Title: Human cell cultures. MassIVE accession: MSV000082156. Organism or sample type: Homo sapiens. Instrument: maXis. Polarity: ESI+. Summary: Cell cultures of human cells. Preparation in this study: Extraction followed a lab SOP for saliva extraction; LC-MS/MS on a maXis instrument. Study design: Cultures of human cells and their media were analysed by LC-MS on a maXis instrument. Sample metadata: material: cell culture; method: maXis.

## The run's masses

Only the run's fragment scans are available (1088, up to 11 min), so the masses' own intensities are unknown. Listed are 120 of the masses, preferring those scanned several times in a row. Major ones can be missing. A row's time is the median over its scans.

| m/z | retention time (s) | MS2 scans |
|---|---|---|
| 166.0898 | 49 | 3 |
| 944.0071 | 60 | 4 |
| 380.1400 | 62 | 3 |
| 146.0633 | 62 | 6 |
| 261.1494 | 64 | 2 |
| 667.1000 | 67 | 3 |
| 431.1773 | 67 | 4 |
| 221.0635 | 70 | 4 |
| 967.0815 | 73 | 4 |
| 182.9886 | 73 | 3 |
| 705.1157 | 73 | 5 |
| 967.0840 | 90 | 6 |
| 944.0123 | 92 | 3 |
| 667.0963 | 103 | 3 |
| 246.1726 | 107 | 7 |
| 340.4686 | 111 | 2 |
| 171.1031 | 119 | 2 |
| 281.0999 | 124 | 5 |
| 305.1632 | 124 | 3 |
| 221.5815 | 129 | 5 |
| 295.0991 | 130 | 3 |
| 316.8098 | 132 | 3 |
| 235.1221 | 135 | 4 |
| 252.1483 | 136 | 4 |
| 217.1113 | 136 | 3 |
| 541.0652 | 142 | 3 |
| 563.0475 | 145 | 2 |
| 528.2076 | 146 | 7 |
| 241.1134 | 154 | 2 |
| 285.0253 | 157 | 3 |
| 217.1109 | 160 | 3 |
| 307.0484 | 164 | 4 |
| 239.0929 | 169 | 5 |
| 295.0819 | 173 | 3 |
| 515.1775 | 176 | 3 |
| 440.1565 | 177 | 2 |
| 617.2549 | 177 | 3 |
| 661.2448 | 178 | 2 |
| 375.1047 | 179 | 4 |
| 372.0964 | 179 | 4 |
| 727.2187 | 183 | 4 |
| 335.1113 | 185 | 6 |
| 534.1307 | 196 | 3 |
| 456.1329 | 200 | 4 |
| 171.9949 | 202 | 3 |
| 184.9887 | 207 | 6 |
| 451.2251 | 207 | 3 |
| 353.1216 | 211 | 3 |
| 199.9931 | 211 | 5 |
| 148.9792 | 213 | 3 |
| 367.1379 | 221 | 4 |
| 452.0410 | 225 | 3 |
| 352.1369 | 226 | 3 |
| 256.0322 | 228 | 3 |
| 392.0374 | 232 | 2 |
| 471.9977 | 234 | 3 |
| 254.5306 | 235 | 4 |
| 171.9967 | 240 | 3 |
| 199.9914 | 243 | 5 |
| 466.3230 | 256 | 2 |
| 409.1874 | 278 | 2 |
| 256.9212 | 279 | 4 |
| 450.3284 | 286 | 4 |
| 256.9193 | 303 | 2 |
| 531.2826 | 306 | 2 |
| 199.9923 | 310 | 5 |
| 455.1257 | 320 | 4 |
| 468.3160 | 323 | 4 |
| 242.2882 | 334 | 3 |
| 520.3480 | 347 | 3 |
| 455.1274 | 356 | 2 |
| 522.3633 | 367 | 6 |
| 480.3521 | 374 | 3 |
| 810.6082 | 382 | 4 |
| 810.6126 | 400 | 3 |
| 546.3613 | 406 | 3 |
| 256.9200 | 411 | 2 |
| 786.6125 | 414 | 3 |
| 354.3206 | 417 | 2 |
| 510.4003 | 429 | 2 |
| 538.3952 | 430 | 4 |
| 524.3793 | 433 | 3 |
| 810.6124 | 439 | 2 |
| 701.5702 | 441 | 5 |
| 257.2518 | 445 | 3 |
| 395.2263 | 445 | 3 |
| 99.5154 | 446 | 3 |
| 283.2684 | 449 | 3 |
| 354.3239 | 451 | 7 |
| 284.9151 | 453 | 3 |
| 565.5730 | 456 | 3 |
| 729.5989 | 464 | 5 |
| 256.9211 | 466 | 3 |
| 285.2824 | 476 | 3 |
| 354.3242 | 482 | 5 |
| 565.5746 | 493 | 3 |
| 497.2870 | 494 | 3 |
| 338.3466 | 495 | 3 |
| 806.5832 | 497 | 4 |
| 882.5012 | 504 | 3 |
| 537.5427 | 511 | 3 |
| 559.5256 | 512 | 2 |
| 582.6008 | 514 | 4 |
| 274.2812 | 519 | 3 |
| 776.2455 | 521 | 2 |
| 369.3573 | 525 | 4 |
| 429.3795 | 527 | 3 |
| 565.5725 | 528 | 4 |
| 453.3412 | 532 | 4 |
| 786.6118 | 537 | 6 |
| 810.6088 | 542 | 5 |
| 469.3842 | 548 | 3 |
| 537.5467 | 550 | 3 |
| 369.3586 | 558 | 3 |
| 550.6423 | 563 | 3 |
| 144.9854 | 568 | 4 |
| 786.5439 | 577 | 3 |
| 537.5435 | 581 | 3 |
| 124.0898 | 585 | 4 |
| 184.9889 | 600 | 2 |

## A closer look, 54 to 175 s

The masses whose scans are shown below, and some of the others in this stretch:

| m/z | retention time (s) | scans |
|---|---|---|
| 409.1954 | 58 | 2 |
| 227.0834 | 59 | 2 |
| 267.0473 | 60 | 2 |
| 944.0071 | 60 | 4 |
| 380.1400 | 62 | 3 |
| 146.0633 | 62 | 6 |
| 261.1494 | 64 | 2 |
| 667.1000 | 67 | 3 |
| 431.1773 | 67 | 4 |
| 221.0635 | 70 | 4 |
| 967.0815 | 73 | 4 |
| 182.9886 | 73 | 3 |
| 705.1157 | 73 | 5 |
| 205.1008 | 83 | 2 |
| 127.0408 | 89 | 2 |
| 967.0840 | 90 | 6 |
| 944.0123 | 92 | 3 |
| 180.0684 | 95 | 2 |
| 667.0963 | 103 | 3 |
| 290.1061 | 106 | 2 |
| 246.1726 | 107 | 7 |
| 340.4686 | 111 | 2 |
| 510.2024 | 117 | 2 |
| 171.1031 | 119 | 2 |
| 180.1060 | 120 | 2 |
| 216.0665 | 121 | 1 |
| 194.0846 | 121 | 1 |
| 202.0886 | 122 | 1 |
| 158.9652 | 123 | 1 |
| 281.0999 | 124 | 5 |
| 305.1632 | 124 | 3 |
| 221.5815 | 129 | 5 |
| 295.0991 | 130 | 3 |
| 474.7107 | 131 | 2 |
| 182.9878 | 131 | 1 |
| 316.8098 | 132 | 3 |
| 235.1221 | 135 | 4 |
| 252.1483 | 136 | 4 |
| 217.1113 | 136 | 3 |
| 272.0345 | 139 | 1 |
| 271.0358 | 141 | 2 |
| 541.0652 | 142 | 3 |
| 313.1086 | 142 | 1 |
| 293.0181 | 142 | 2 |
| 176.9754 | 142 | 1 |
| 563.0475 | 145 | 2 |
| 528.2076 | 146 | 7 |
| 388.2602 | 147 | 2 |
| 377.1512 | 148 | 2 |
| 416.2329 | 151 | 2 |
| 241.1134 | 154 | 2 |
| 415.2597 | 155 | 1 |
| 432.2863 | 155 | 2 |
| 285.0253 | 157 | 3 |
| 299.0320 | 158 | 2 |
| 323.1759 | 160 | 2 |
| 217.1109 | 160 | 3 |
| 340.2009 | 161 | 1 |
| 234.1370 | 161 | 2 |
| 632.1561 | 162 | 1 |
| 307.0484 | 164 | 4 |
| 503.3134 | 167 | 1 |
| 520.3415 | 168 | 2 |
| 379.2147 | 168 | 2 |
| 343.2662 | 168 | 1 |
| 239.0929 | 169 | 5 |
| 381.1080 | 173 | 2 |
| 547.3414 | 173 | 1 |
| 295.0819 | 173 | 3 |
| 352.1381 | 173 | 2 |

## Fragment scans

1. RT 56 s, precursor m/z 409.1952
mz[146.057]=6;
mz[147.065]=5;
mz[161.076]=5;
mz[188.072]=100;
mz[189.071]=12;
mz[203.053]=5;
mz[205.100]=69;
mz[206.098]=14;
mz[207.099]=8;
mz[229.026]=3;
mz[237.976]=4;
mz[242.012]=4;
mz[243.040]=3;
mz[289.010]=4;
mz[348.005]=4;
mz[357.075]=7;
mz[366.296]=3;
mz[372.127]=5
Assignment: Fragment formulas: 206.098 C15H12N+, 188.072 C11H10NO2+. Composition C22H25N4O4+; not identified further. Class: Indoles and derivatives.

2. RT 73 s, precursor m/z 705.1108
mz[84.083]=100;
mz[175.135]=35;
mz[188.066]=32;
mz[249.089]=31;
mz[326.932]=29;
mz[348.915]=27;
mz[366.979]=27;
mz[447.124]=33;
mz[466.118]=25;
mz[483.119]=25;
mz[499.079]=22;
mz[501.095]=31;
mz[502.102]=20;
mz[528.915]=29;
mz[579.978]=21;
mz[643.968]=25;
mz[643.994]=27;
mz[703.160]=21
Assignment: Small ions: 84.083 C5H10N+. No formula scored well. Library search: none.

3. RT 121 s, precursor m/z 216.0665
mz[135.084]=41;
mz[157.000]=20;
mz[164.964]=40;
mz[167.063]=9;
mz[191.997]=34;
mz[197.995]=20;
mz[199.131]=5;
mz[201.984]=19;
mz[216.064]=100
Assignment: Ion formula probably C10H11NNaO3+. This ion alone may not settle the call.

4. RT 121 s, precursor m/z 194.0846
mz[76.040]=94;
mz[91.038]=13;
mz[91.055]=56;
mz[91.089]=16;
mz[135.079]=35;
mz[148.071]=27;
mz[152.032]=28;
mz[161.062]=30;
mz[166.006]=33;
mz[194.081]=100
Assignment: Assigned ions: 91.055 C7H7+, 76.040 C2H6NO2+. [M+H]+ of C10H11NO3; best candidate, uncertain: Phenylacetylglycine, O=C(O)CNC(=O)Cc1ccccc1.

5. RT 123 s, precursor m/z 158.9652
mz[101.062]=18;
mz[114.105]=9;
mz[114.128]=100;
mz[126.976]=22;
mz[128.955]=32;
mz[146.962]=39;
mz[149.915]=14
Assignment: Mass differences fit CH2O to 128.955. No formula scored well. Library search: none.

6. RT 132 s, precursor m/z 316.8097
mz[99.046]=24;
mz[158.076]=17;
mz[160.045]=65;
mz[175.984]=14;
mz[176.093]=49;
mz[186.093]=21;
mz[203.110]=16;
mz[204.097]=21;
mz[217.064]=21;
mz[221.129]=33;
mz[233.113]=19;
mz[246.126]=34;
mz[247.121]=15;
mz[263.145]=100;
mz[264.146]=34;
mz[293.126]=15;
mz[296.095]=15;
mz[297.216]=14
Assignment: Small ions: 99.046 C5H7O2+. No formula scored well. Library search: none.

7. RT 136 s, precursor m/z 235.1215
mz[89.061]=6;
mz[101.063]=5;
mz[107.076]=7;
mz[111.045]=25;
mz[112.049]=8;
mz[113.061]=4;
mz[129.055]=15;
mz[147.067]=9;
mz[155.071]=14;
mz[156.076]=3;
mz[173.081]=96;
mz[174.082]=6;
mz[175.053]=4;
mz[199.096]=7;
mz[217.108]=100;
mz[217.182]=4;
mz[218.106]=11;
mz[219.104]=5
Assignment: Assigned product ions: 217.108 C10H17O5+, 173.081 C8H13O4+. [M+H]+ of C10H18O6; best candidate, uncertain: 6-[2-(2-hydroxyethoxy)ethoxy]-6-oxohexanoic acid, O=C(O)CCCCC(=O)OCCOCCO.
Structure candidates for C10H18O6 [M+H]+, most likely first: 6-[2-(2-hydroxyethoxy)ethoxy]-6-oxohexanoic acid, O=C(O)CCCCC(=O)OCCOCCO (0.51); bis(2-hydroxyethyl) hexanedioate, O=C(CCCCC(=O)OCCO)OCCO (0.18); other (0.31)

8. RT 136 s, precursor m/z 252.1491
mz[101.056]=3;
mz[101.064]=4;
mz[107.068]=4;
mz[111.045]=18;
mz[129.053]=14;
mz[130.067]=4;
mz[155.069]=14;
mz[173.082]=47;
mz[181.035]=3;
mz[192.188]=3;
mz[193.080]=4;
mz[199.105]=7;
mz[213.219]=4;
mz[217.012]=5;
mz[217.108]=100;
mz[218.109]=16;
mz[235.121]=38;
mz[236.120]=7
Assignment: Comes out with scan 7, and the two masses fit one molecule, C10H18O6, as [M+H]+ there and [M+NH4]+ here. Without that clue: Mass differences fit NH3 to 235.121. No formula scored well. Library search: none.

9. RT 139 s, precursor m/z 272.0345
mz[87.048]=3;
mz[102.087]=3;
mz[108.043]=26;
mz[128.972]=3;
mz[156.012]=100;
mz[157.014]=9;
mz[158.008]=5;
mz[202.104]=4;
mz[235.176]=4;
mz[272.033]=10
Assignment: [M+H]+ of C9H10N4O2S2; a weak lead is sulfamethizole, Cc1nnc(NS(=O)(=O)c2ccc(N)cc2)s1 or something close to it. What was isolated is the M+1 isotope of that ion.

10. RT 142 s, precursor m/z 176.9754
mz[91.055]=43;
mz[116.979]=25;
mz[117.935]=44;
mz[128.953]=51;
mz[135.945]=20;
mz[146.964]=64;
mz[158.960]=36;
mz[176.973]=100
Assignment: Reads as inorganic or metal-containing ion.

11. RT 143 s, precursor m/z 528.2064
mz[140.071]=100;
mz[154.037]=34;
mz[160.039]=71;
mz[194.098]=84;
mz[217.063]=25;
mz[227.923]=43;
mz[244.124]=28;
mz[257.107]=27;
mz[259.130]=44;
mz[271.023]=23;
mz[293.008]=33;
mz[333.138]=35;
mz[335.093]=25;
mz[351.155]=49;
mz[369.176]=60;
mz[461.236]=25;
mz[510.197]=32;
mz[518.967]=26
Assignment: Mass differences fit H2O to 510.197. Candidate ion formulas, none certain: C26H36ClKN3O4+, score 0.33. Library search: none.

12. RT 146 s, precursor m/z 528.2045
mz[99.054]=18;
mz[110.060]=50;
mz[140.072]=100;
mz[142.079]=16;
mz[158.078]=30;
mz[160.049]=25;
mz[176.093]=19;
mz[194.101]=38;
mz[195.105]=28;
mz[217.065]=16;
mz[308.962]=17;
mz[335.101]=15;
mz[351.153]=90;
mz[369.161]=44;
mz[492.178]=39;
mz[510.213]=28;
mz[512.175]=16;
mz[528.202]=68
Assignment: Mass differences fit 2 H2O to 492.178. Candidate ion formulas, none certain: C23H34N3O9S+, score 0.14. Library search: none.

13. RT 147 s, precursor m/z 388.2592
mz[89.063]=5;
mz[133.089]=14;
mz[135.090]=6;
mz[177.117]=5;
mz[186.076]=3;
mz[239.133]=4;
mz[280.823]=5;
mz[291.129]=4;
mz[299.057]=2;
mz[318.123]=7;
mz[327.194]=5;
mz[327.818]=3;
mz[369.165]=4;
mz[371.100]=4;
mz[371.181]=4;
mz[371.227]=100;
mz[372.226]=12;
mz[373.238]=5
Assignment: Fragment formulas: 372.226 C15H34NO9+, 371.227 C16H35O9+. [M+NH4]+ of C16H34O9, probably Octaethylene glycol, OCCOCCOCCOCCOCCOCCOCCOCCO. Class: Organooxygen compounds.
Structure candidates for C16H34O9 [M+NH4]+, most likely first: Octaethylene glycol, OCCOCCOCCOCCOCCOCCOCCOCCO (0.85); other (0.15)

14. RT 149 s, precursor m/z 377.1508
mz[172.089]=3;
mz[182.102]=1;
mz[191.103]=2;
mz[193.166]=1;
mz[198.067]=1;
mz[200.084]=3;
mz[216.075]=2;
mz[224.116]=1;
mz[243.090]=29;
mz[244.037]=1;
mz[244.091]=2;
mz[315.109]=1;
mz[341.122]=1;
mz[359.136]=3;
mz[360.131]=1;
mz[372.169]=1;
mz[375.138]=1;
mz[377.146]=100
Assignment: Riboflavin, Cc1cc2nc3c(=O)[nH]c(=O)nc-3n(CC(O)C(O)C(O)CO)c2cc1C; C17H20N4O6, [M+H]+. No standard was run.
Structure candidates for C17H20N4O6 [M+H]+, most likely first: Riboflavin, Cc1cc2nc3c(=O)[nH]c(=O)nc-3n(CC(O)C(O)C(O)CO)c2cc1C (0.91); other (0.09)

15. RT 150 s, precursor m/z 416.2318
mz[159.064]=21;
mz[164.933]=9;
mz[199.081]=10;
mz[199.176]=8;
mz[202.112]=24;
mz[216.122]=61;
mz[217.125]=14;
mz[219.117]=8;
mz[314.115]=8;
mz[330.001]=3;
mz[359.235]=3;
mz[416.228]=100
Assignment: Composition C20H34NO8+; not identified further. This scan alone may not settle the call.

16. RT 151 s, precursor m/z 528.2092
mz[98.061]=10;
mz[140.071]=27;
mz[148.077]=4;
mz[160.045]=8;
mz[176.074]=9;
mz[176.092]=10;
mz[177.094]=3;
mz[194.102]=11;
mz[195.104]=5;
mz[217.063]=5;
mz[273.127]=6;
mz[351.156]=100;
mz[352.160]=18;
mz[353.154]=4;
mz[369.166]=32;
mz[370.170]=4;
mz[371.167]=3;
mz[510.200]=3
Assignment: Candidate ion formulas, none certain: C23H35N3O9P+, score 0.13. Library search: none.

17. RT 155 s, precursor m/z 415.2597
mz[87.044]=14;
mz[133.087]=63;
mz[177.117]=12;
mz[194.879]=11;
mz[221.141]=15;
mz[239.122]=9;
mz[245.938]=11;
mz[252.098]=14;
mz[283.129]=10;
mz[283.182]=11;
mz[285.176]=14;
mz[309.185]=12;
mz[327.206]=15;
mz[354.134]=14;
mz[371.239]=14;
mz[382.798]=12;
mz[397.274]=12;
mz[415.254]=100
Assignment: Assigned ions: 327.206 C14H31O8+, 221.141 C10H21O5+, 133.087 C6H13O3+, 87.044 C4H7O2+. [M+H]+ of C18H38O10, probably Nonaethylene glycol, OCCOCCOCCOCCOCCOCCOCCOCCOCCO.

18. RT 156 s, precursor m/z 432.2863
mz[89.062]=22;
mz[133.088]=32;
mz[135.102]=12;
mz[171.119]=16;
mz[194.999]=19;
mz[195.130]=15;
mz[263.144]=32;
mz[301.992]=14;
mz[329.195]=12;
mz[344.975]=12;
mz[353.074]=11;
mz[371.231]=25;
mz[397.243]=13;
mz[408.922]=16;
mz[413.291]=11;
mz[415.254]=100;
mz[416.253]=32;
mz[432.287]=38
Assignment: Elutes with scan 17, and together they fit one molecule, C18H38O10, as [M+H]+ there and [M+NH4]+ here. That would make the ion C18H42NO10+.

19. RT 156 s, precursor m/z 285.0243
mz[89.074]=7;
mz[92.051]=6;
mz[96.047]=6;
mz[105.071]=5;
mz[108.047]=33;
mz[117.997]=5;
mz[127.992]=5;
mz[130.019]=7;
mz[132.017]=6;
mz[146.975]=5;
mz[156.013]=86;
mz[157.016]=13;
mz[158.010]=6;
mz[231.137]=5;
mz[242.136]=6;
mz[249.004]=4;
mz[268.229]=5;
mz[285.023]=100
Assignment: Assigned product ions: 156.013 C6H6NO2S+, 117.997 C3H4NO2S+, 105.071 C8H9+, 92.051 C6H6N+. [M+H]+ of C10H9ClN4O2S, probably Sulfachloropyridazine, Nc1ccc(S(=O)(=O)Nc2ccc(Cl)nn2)cc1. Class: Benzene and substituted derivatives.
Structure candidates for C10H9ClN4O2S [M+H]+, most likely first: Sulfachloropyridazine, Nc1ccc(S(=O)(=O)Nc2ccc(Cl)nn2)cc1 (0.76); Sulfaclozine, Nc1ccc(S(=O)(=O)Nc2cncc(Cl)n2)cc1 (0.11); other (0.13)

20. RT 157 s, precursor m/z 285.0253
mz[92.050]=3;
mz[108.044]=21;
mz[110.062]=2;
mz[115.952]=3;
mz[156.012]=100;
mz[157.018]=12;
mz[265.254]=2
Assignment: Assigned product ions: 156.012 C6H6NO2S+, 108.044 C6H6NO+. [M+H]+ of C10H9ClN4O2S, probably Sulfachloropyridazine, Nc1ccc(S(=O)(=O)Nc2ccc(Cl)nn2)cc1. Class: Benzene and substituted derivatives.
Structure candidates for C10H9ClN4O2S [M+H]+, most likely first: Sulfachloropyridazine, Nc1ccc(S(=O)(=O)Nc2ccc(Cl)nn2)cc1 (0.90); Sulfaclozine, Nc1ccc(S(=O)(=O)Nc2cncc(Cl)n2)cc1 (0.04); other (0.06)

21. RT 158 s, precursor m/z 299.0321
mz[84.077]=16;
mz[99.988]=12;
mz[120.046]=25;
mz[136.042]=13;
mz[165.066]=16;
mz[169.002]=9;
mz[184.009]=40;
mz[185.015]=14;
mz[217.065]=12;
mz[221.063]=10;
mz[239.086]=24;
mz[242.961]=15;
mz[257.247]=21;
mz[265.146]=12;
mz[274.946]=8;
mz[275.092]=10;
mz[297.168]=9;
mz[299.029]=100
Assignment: Ion formula probably C10H11N4O3S2+. This scan alone may not settle the call.

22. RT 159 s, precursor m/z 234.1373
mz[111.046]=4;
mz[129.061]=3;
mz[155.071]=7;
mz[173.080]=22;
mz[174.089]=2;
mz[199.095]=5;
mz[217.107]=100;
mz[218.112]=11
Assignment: Assigned ions: 217.107 C10H17O5+, 199.095 C10H15O4+, 155.071 C8H11O3+, 111.046 C6H7O2+. Lactone G (AA-DEG), O=C1CCCCC(=O)OCCOCCO1; C10H16O5, [M+NH4]+. No standard was run.
Structure candidates for C10H16O5 [M+NH4]+, most likely first: Lactone G (AA-DEG), O=C1CCCCC(=O)OCCOCCO1 (0.90); other (0.10)

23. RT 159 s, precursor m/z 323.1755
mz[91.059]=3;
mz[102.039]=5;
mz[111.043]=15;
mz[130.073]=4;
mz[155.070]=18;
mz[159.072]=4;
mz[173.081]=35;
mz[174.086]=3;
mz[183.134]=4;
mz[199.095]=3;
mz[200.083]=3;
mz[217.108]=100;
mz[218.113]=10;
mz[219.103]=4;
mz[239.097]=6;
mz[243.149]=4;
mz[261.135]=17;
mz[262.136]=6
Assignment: Assigned ions: 261.135 C12H21O6+, 217.108 C10H17O5+, 173.081 C8H13O4+, 155.070 C8H11O3+. [M+H]+ of C14H26O8, probably bis[2-(2-hydroxyethoxy)ethyl] hexanedioate, O=C(CCCCC(=O)OCCOCCO)OCCOCCO. Class: Fatty Acyls.
Structure candidates for C14H26O8 [M+H]+, most likely first: bis[2-(2-hydroxyethoxy)ethyl] hexanedioate, O=C(CCCCC(=O)OCCOCCO)OCCOCCO (0.71); other (0.29)

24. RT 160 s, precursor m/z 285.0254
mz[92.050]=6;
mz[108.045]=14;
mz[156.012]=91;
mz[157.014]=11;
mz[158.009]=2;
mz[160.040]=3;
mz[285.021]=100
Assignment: Fragment formulas: 156.012 C6H6NO2S+, 108.045 C6H6NO+. Sulfachloropyridazine, Nc1ccc(S(=O)(=O)Nc2ccc(Cl)nn2)cc1; C10H9ClN4O2S, [M+H]+. No standard was run. Class: Benzene and substituted derivatives.
Structure candidates for C10H9ClN4O2S [M+H]+, most likely first: Sulfachloropyridazine, Nc1ccc(S(=O)(=O)Nc2ccc(Cl)nn2)cc1 (0.91); Sulfaclozine, Nc1ccc(S(=O)(=O)Nc2cncc(Cl)n2)cc1 (0.04); other (0.05)

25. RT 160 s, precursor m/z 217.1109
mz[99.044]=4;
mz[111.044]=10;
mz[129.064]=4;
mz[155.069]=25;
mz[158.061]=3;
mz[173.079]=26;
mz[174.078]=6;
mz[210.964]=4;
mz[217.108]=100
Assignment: Comes out with scan 22, and the two masses fit one molecule, C10H16O5, as [M+NH4]+ there and [M+H]+ here. So this ion is probably C10H17O5+.

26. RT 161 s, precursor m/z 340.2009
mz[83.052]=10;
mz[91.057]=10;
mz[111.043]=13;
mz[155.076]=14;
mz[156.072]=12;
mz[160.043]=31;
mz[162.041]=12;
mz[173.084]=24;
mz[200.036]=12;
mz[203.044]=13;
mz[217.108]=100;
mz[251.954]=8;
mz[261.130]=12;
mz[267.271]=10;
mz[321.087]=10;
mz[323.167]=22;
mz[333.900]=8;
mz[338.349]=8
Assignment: Elutes with scan 23, and the two masses fit one molecule, C14H26O8, as [M+H]+ there and [M+NH4]+ here. That would make the ion C14H30NO8+.

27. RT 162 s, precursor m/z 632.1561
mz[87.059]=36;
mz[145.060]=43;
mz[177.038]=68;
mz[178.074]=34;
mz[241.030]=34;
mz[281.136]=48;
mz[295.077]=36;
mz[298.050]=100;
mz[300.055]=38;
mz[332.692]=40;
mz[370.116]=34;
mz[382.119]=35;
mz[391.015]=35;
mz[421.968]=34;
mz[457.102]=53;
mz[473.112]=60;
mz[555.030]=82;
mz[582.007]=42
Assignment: Small ions: 145.060 C5H9N2O3+. No formula scored well. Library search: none.

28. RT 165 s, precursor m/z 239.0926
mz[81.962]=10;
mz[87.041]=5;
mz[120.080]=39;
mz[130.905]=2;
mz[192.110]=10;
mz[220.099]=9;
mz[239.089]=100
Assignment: Candidate ion formulas, none certain: C12H15O5+, score 0.24. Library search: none.

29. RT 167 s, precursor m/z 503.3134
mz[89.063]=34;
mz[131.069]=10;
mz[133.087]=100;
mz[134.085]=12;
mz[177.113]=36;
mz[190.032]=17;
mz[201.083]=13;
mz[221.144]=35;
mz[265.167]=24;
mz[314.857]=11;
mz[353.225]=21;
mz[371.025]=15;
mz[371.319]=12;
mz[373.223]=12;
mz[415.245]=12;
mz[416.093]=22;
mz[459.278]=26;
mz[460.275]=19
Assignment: Assigned ions: 459.278 C20H43O11+, 373.223 C19H33O7+, 265.167 C12H25O6+, 177.113 C8H17O4+, 133.087 C6H13O3+, 131.069 C6H11O3+. [M+H]+ of C22H46O12, probably undecaethylene glycol, OCCOCCOCCOCCOCCOCCOCCOCCOCCOCCOCCO.

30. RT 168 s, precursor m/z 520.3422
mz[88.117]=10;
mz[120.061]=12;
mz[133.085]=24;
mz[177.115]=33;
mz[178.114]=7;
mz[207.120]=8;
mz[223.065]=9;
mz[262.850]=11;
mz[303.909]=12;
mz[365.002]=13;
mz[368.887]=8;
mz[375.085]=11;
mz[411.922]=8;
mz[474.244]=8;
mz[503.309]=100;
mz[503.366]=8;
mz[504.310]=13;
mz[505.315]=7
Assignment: Comes out with scan 29, and together they fit one molecule, C22H46O12, as [M+H]+ there and [M+NH4]+ here. So this ion is probably C22H50NO12+.

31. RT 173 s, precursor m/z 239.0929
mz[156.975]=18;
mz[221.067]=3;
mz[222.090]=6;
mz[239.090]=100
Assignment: Ion formula probably C10H16NaO5+. This ion alone may not settle the call.

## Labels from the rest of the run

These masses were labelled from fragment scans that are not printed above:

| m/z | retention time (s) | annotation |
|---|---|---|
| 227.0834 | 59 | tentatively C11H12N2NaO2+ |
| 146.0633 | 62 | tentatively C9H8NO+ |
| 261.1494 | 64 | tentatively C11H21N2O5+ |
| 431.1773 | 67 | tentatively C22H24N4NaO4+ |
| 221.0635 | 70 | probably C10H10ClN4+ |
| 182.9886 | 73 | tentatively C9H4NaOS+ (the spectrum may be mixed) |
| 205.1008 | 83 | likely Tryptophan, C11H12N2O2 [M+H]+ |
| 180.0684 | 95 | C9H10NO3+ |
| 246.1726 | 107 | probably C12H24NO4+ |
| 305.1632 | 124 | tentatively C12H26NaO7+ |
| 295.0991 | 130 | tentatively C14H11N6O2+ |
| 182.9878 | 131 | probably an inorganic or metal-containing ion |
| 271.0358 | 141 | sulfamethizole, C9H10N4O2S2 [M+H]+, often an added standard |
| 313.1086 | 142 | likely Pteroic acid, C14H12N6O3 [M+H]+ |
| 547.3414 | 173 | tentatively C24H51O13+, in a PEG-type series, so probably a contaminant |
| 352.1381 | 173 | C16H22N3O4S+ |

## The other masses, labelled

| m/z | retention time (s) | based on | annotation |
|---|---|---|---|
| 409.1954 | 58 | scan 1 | C22H25N4O4+ |
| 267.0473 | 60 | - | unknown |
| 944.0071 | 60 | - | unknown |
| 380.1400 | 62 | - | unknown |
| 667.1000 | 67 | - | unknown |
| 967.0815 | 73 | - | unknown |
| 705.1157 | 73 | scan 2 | unknown |
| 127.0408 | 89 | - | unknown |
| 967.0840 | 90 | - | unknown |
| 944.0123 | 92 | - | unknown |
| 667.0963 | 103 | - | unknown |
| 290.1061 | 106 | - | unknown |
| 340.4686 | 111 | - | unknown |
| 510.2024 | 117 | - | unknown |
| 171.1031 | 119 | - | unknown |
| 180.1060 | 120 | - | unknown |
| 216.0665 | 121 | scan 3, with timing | probably [M+Na]+ of the molecule that gives 194.0846 (tentatively Phenylacetylglycine) |
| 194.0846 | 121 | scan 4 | tentatively Phenylacetylglycine, C10H11NO3 [M+H]+ |
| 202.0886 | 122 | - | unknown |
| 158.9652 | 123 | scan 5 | unknown |
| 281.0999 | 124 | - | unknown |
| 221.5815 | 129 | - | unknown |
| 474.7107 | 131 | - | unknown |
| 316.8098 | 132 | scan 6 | unknown |
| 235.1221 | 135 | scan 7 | tentatively 6-[2-(2-hydroxyethoxy)ethoxy]-6-oxohexanoic acid, C10H18O6 [M+H]+, usually a lab contaminant |
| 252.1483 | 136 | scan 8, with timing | probably [M+NH4]+ of the molecule that gives 235.1221 (C10H18O6), usually a lab contaminant |
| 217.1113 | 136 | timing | probably [M+H-H2O]+ of the molecule that gives 235.1221 (C10H18O6), usually a lab contaminant |
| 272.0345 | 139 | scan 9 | perhaps an isotope peak of C9H11N4O2S2+ |
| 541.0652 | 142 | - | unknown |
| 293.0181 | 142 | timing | probably [M+Na]+ of the molecule that gives 271.0358 (sulfamethizole), often an added standard |
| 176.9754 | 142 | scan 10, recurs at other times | probably an inorganic or metal-containing ion (perhaps background, or a peak's tail) |
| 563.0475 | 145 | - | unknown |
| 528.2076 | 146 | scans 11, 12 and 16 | unknown |
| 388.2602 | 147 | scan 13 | likely Octaethylene glycol, C16H34O9 [M+NH4]+, usually a lab contaminant |
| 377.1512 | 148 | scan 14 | Riboflavin, C17H20N4O6 [M+H]+ |
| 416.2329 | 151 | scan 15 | probably C20H34NO8+ |
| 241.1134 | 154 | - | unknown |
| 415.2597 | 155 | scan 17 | likely Nonaethylene glycol, C18H38O10 [M+H]+, usually a lab contaminant |
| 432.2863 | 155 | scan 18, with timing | probably [M+NH4]+ of the molecule that gives 415.2597 (likely Nonaethylene glycol), usually a lab contaminant |
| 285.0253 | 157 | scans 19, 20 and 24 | likely Sulfachloropyridazine, C10H9ClN4O2S [M+H]+, often an added standard |
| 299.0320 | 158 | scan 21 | tentatively C10H11N4O3S2+ |
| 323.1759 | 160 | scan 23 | likely bis[2-(2-hydroxyethoxy)ethyl] hexanedioate, C14H26O8 [M+H]+, usually a lab contaminant |
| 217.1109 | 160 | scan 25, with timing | probably [M+H]+ of the molecule that gives 234.1370 (Lactone G (AA-DEG)), usually a lab contaminant |
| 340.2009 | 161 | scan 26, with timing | probably [M+NH4]+ of the molecule that gives 323.1759 (likely bis[2-(2-hydroxyethoxy)ethyl] hexanedioate), usually a lab contaminant |
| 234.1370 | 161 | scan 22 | Lactone G (AA-DEG), C10H16O5 [M+NH4]+, usually a lab contaminant |
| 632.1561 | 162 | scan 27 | unknown |
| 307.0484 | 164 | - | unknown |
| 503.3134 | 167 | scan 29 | likely undecaethylene glycol, C22H46O12 [M+H]+, usually a lab contaminant |
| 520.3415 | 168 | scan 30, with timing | probably [M+NH4]+ of the molecule that gives 503.3134 (likely undecaethylene glycol), usually a lab contaminant |
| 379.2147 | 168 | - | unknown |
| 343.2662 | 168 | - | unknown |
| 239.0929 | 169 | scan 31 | tentatively C10H16NaO5+ |
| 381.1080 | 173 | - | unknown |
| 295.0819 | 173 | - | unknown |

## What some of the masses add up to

- At 121 s, 2 masses probably come from one molecule, tentatively Phenylacetylglycine (C10H11NO3): 194.0846 [M+H]+ and 216.0665 [M+Na]+.
- At 135 s, 3 masses probably come from one molecule, tentatively 6-[2-(2-hydroxyethoxy)ethoxy]-6-oxohexanoic acid (C10H18O6), usually a lab contaminant: 235.1221 [M+H]+, 252.1483 [M+NH4]+ and 217.1113 [M+H-H2O]+.
- At 141 s, 2 masses probably come from one molecule, sulfamethizole (C9H10N4O2S2), often an added standard: 271.0358 [M+H]+ and 293.0181 [M+Na]+.
- At 155 s, 2 masses probably come from one molecule, likely Nonaethylene glycol (C18H38O10), usually a lab contaminant: 415.2597 [M+H]+ and 432.2863 [M+NH4]+.
- At 160 s, 2 masses probably come from one molecule, likely bis[2-(2-hydroxyethoxy)ethyl] hexanedioate (C14H26O8), usually a lab contaminant: 323.1759 [M+H]+ and 340.2009 [M+NH4]+.
- At 161 s, 2 masses probably come from one molecule, Lactone G (AA-DEG) (C10H16O5), usually a lab contaminant: 234.1370 [M+NH4]+ and 217.1109 [M+H]+.
- At 167 s, 2 masses probably come from one molecule, likely undecaethylene glycol (C22H46O12), usually a lab contaminant: 503.3134 [M+H]+ and 520.3415 [M+NH4]+.